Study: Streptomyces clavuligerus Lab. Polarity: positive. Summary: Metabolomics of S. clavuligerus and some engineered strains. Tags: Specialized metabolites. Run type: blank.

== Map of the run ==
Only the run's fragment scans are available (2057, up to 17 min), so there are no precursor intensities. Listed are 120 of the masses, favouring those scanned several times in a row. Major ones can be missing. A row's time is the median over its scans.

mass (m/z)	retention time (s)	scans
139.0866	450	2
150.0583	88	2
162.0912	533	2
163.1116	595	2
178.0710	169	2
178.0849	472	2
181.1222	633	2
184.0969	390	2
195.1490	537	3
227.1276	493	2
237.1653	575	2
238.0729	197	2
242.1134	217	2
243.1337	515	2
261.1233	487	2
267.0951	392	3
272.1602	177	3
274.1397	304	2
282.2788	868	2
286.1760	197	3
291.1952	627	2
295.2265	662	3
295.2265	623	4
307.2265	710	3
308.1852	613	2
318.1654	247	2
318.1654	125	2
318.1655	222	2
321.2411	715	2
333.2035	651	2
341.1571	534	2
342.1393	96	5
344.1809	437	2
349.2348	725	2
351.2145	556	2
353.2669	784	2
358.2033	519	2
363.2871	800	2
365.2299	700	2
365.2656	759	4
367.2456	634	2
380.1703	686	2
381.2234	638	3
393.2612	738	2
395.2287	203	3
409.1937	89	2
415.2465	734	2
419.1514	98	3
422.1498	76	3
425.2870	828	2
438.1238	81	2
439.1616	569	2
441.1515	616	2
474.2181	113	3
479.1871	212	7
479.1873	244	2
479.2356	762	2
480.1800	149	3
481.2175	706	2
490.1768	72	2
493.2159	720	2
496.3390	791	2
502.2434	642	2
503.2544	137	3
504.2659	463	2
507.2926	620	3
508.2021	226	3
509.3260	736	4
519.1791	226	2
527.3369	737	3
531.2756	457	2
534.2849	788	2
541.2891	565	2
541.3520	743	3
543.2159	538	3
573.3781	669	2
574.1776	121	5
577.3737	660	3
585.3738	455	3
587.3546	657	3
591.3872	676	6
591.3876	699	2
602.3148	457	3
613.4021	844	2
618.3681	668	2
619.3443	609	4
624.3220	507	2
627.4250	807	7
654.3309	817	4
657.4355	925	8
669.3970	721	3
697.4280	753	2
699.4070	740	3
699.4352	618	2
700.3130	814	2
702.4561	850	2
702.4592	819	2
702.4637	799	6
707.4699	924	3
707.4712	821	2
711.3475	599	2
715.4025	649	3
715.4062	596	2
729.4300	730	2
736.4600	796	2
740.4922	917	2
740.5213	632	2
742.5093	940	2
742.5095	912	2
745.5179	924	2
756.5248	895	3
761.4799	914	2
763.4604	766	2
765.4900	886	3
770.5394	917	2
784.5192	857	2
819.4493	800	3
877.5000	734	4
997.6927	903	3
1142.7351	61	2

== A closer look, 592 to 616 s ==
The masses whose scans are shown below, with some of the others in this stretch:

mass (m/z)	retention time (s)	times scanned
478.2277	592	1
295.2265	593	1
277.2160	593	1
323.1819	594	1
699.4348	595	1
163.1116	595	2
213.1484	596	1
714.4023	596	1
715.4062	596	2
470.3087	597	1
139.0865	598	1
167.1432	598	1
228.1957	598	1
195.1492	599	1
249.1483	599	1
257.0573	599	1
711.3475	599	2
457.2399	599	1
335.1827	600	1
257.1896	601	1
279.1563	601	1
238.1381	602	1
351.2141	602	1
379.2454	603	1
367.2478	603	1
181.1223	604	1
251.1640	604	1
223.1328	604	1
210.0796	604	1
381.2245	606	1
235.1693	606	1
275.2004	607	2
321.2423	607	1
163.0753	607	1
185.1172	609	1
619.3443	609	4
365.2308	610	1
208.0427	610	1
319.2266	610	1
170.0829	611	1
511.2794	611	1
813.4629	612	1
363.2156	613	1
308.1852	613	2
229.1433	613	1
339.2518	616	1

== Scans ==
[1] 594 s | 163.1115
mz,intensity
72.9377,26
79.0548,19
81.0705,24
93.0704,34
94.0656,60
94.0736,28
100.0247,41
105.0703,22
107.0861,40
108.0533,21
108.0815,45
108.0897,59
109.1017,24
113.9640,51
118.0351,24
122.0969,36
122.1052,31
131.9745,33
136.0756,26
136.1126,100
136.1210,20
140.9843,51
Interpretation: By mass alone: 122.0969 C8H12N+, 108.0815 C7H10N+, 107.0861 C8H11+, 94.0656 C6H8N+, 93.0704 C7H9+.

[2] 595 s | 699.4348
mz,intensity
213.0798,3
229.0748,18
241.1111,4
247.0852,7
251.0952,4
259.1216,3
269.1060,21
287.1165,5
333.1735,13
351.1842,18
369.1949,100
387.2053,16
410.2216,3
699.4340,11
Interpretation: Ranked ion formulas (unconfirmed): C36H64N2O9P+, score 0.12.

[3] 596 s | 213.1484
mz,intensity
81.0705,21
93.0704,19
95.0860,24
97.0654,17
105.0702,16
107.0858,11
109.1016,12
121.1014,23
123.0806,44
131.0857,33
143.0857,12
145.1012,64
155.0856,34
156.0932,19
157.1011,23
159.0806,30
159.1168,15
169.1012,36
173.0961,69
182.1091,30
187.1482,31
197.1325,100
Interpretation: Ion C12H21O3+, likely [M+H]+ of C12H20O3; structure open.

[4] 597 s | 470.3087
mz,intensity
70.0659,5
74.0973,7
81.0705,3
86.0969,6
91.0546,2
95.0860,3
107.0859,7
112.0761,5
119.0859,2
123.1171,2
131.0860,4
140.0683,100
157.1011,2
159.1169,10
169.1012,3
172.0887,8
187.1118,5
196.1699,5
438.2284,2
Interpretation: Ranked ion formulas (unconfirmed): C23H45NNaO7+, score 0.15. By mass alone: 159.1169 C12H15+, 107.0859 C8H11+, 86.0969 C5H12N+.

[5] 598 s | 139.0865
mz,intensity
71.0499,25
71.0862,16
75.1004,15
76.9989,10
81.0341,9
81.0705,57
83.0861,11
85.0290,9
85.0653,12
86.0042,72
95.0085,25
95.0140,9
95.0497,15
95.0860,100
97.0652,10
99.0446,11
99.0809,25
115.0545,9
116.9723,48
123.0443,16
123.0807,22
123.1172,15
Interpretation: Tentative composition C7H11N2O+.

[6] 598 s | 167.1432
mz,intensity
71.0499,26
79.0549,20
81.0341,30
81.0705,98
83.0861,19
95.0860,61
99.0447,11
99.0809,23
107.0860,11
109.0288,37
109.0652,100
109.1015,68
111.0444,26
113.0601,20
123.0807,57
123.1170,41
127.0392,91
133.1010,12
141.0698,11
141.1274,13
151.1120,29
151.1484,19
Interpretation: Ion C11H19O+, likely [M+H]+ of C11H18O; structure open. Confidence 0.81.
Ranked candidates for C11H18O [M+H]+:
  0.10 2-(4-methylcyclohex-3-en-1-yl)but-3-en-2-ol, C=CC(C)(O)C1CC=C(C)CC1
  0.04 3-[(1S)-4-methylcyclohex-3-en-1-yl]but-2-en-1-ol, CC1=CCC(C(C)=CCO)CC1
  0.04 Nopol, CC1(C)C2CC=C(CCO)C1C2
  0.82 other

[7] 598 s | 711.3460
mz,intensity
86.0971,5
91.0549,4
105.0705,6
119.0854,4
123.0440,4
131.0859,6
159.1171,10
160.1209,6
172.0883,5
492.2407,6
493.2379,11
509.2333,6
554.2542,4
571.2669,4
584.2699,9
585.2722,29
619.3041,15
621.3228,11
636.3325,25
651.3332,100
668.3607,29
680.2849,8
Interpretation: By mass alone: 159.1171 C12H15+, 131.0859 C10H11+, 105.0705 C8H9+.

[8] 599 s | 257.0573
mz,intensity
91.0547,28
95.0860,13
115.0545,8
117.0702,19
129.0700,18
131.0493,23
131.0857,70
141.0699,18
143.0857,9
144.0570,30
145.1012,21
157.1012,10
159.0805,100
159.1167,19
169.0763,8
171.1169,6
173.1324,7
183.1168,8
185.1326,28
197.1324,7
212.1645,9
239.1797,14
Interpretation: Tentative composition C11H14O5P+. Confidence 0.61.

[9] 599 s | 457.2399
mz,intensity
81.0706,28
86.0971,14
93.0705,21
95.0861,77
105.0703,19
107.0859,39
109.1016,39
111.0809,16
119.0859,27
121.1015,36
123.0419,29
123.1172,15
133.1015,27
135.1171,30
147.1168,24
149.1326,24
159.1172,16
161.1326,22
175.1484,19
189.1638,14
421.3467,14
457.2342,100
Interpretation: Ranked ion formulas (unconfirmed): C18H37N2O11+, score 0.10. By mass alone: 135.1171 C10H15+, 121.1015 C9H13+, 109.1016 C8H13+, 107.0859 C8H11+, 95.0861 C7H11+.

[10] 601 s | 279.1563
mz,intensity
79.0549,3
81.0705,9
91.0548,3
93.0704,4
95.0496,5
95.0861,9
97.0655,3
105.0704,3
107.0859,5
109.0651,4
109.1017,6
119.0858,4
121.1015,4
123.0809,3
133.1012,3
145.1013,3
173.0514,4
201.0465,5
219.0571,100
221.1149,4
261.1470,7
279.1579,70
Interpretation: Ion C14H24NaO4+, likely [M+Na]+ of C14H24O4; structure open.

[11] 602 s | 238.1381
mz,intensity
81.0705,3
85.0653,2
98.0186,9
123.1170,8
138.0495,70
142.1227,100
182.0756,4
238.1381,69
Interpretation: By mass alone: 123.1170 C9H15+.

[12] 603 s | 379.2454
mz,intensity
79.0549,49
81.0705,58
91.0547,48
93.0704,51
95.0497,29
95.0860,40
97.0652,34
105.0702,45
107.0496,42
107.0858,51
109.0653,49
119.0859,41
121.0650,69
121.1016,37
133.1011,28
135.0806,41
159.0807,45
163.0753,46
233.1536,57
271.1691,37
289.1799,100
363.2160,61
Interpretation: Tentative composition C20H36NaO5+. This ion alone may not settle the call. Confidence 0.52.

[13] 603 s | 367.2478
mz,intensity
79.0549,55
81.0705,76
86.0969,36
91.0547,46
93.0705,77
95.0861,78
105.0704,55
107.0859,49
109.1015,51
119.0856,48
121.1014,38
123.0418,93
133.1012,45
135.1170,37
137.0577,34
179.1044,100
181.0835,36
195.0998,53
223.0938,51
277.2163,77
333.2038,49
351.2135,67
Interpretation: By mass alone: 105.0704 C8H9+, 95.0861 C7H11+, 93.0705 C7H9+, 81.0705 C6H9+, 79.0549 C6H7+.

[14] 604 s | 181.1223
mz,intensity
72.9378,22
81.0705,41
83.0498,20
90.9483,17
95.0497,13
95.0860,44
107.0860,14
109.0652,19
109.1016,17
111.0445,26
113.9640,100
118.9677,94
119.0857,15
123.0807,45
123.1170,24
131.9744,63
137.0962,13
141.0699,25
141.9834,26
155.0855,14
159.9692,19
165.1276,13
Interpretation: The ion is C11H17O2+. Much of the strong signal is not assigned to this ion.

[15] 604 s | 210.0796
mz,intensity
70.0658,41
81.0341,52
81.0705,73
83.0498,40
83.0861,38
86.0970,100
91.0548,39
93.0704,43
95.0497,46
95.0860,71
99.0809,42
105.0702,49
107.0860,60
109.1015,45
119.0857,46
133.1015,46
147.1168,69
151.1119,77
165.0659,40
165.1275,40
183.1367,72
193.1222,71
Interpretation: Tentative composition C7H16NO4S+. This spectrum alone may not be enough to confirm it. Much of the strong signal is not assigned to this ion.

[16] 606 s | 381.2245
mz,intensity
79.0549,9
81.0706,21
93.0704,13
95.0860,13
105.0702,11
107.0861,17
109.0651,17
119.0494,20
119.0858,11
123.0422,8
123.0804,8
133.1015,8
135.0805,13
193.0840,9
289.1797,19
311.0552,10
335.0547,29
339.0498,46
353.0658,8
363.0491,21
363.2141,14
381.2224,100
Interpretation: Precursor loses H2O to 363.2141. By mass alone: 109.0651 C7H9O+, 107.0861 C8H11+, 95.0860 C7H11+, 93.0704 C7H9+, 81.0706 C6H9+.

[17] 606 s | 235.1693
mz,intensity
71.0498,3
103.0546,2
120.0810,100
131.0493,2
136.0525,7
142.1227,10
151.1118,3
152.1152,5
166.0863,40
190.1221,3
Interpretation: Unknown.

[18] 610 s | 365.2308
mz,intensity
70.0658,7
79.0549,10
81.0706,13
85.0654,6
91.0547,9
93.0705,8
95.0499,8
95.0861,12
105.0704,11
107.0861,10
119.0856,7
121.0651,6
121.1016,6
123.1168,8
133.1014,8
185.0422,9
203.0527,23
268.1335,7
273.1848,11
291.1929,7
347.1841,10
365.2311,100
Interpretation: By mass alone: 107.0861 C8H11+, 105.0704 C8H9+, 95.0861 C7H11+, 81.0706 C6H9+, 79.0549 C6H7+.

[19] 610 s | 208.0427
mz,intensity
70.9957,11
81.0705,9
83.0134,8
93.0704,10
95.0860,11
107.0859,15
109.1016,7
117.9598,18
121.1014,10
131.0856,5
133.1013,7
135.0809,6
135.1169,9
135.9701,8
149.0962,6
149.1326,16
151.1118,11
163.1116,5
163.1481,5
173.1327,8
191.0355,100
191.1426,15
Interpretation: Tentative composition C10H10NO2S+. This spectrum alone may not be enough to confirm it. Much of the strong signal is not assigned to this ion.

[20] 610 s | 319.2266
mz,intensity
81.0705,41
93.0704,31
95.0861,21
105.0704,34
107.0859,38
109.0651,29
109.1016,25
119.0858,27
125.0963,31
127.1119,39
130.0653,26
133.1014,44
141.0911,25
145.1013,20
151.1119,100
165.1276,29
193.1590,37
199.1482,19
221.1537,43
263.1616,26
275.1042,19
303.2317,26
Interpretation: By mass alone: 151.1119 C10H15O+, 133.1014 C10H13+, 127.1119 C8H15O+, 107.0859 C8H11+, 81.0705 C6H9+.

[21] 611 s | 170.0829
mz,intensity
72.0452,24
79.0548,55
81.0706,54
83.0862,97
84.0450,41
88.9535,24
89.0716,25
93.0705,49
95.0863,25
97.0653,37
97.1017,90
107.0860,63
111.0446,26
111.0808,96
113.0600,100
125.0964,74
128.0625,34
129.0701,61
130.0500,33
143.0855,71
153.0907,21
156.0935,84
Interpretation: By mass alone: 129.0701 C10H9+, 113.0600 C6H9O2+, 111.0808 C7H11O+, 107.0860 C8H11+, 83.0862 C6H11+.

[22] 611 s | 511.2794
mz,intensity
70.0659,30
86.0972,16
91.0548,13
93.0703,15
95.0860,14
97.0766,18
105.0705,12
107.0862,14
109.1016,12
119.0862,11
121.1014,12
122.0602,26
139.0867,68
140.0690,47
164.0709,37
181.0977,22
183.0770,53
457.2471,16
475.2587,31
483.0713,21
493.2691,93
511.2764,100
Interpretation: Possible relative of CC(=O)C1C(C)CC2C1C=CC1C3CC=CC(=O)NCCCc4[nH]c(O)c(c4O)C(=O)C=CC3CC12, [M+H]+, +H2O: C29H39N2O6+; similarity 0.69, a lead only. Ranked ion formulas (unconfirmed): C29H39N2O6+, score 0.70. Precursor loses H2O to 493.2691, 2 H2O to 475.2587. By mass alone: 139.0867 C7H11N2O+, 122.0602 C7H8NO+, 107.0862 C8H11+, 97.0766 C5H9N2+, 93.0703 C7H9+.

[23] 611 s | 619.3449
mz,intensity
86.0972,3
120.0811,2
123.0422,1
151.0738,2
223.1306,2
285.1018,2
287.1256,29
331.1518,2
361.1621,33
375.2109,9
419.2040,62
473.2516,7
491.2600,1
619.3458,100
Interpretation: Ion C32H52NaO10+, likely [M+Na]+ of C32H52O10; structure open. Confidence 0.89.

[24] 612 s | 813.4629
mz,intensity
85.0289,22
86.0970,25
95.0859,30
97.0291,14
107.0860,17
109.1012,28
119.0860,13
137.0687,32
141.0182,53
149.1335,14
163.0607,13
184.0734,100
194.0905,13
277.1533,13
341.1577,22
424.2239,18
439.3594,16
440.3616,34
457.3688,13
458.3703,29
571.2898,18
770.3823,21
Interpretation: By mass alone: 109.1012 C8H13+, 107.0860 C8H11+, 95.0859 C7H11+, 86.0970 C5H12N+, 85.0289 C4H5O2+.

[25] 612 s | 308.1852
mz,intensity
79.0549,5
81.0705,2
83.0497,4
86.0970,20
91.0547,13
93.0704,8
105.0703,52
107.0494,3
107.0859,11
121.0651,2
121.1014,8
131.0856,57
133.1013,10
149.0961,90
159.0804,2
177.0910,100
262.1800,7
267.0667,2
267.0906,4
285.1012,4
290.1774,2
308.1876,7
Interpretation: [M+H]+, C17H25NO4, C(C)(CC)C(NC(=O)C1=CC(C)CC2C(=O)CCC12)C(=O)O, C-7-methyl substituted CFA-Ile [level 2] Stereochemistry is not determined.

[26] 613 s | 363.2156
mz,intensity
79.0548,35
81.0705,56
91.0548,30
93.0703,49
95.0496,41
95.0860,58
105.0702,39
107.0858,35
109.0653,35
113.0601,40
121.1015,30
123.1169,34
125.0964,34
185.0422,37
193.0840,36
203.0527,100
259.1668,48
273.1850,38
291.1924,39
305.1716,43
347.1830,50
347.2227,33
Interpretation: By mass alone: 113.0601 C6H9O2+, 95.0860 C7H11+, 95.0496 C6H7O+, 93.0703 C7H9+, 81.0705 C6H9+.

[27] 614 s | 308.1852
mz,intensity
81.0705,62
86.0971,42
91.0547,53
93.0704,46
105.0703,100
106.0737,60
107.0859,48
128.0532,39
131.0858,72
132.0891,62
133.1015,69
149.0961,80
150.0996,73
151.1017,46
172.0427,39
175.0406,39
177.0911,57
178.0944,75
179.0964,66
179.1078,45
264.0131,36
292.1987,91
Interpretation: Tentatively C-7-methyl substituted CFA-Ile, CCC(C)C(NC(=O)C1=CC(C)CC2C(=O)CCC12)C(=O)O or a related isomer (C17H25NO4, [M+H]+). Confidence 0.67.
Ranked candidates for C17H25NO4 [M+H]+:
  0.12 C-7-methyl substituted CFA-Ile, CCC(C)C(NC(=O)C1=CC(C)CC2C(=O)CCC12)C(=O)O
  0.88 other

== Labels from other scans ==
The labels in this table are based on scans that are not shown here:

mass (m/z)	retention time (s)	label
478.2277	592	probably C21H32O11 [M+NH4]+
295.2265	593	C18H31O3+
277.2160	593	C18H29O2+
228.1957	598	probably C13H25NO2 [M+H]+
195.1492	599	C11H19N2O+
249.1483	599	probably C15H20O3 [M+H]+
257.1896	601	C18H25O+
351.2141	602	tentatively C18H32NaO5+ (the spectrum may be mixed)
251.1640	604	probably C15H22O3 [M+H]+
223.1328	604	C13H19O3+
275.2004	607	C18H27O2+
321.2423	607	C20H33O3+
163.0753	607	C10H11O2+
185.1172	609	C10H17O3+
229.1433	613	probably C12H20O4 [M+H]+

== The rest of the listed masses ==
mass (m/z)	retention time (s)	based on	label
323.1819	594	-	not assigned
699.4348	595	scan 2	not assigned
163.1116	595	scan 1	not assigned
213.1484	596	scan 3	probably C12H20O3 [M+H]+
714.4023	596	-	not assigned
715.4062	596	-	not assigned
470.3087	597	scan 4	not assigned
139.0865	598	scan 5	tentatively C7H11N2O+
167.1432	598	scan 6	probably C11H18O [M+H]+
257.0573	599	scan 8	tentatively C11H14O5P+
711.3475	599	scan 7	not assigned
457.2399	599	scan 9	not assigned
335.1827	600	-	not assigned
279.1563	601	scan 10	probably C14H24O4 [M+Na]+
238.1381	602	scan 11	not assigned
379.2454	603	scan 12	tentatively C20H36NaO5+
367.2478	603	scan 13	not assigned
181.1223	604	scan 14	probably C11H17O2+ (the spectrum may be mixed)
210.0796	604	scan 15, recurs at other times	tentatively C7H16NO4S+ (the spectrum may be mixed) (perhaps background, or a peak's tail)
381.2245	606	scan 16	not assigned
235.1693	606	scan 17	not assigned
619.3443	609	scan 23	probably C32H52O10 [M+Na]+
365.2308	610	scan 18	not assigned
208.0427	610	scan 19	tentatively C10H10NO2S+ (the spectrum may be mixed)
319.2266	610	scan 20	not assigned
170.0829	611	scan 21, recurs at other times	not assigned (perhaps background, or a peak's tail)
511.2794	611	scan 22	not assigned
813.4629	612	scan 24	not assigned
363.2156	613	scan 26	not assigned
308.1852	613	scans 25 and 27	putatively C-7-methyl substituted CFA-Ile or an isomer, C17H25NO4 [M+H]+
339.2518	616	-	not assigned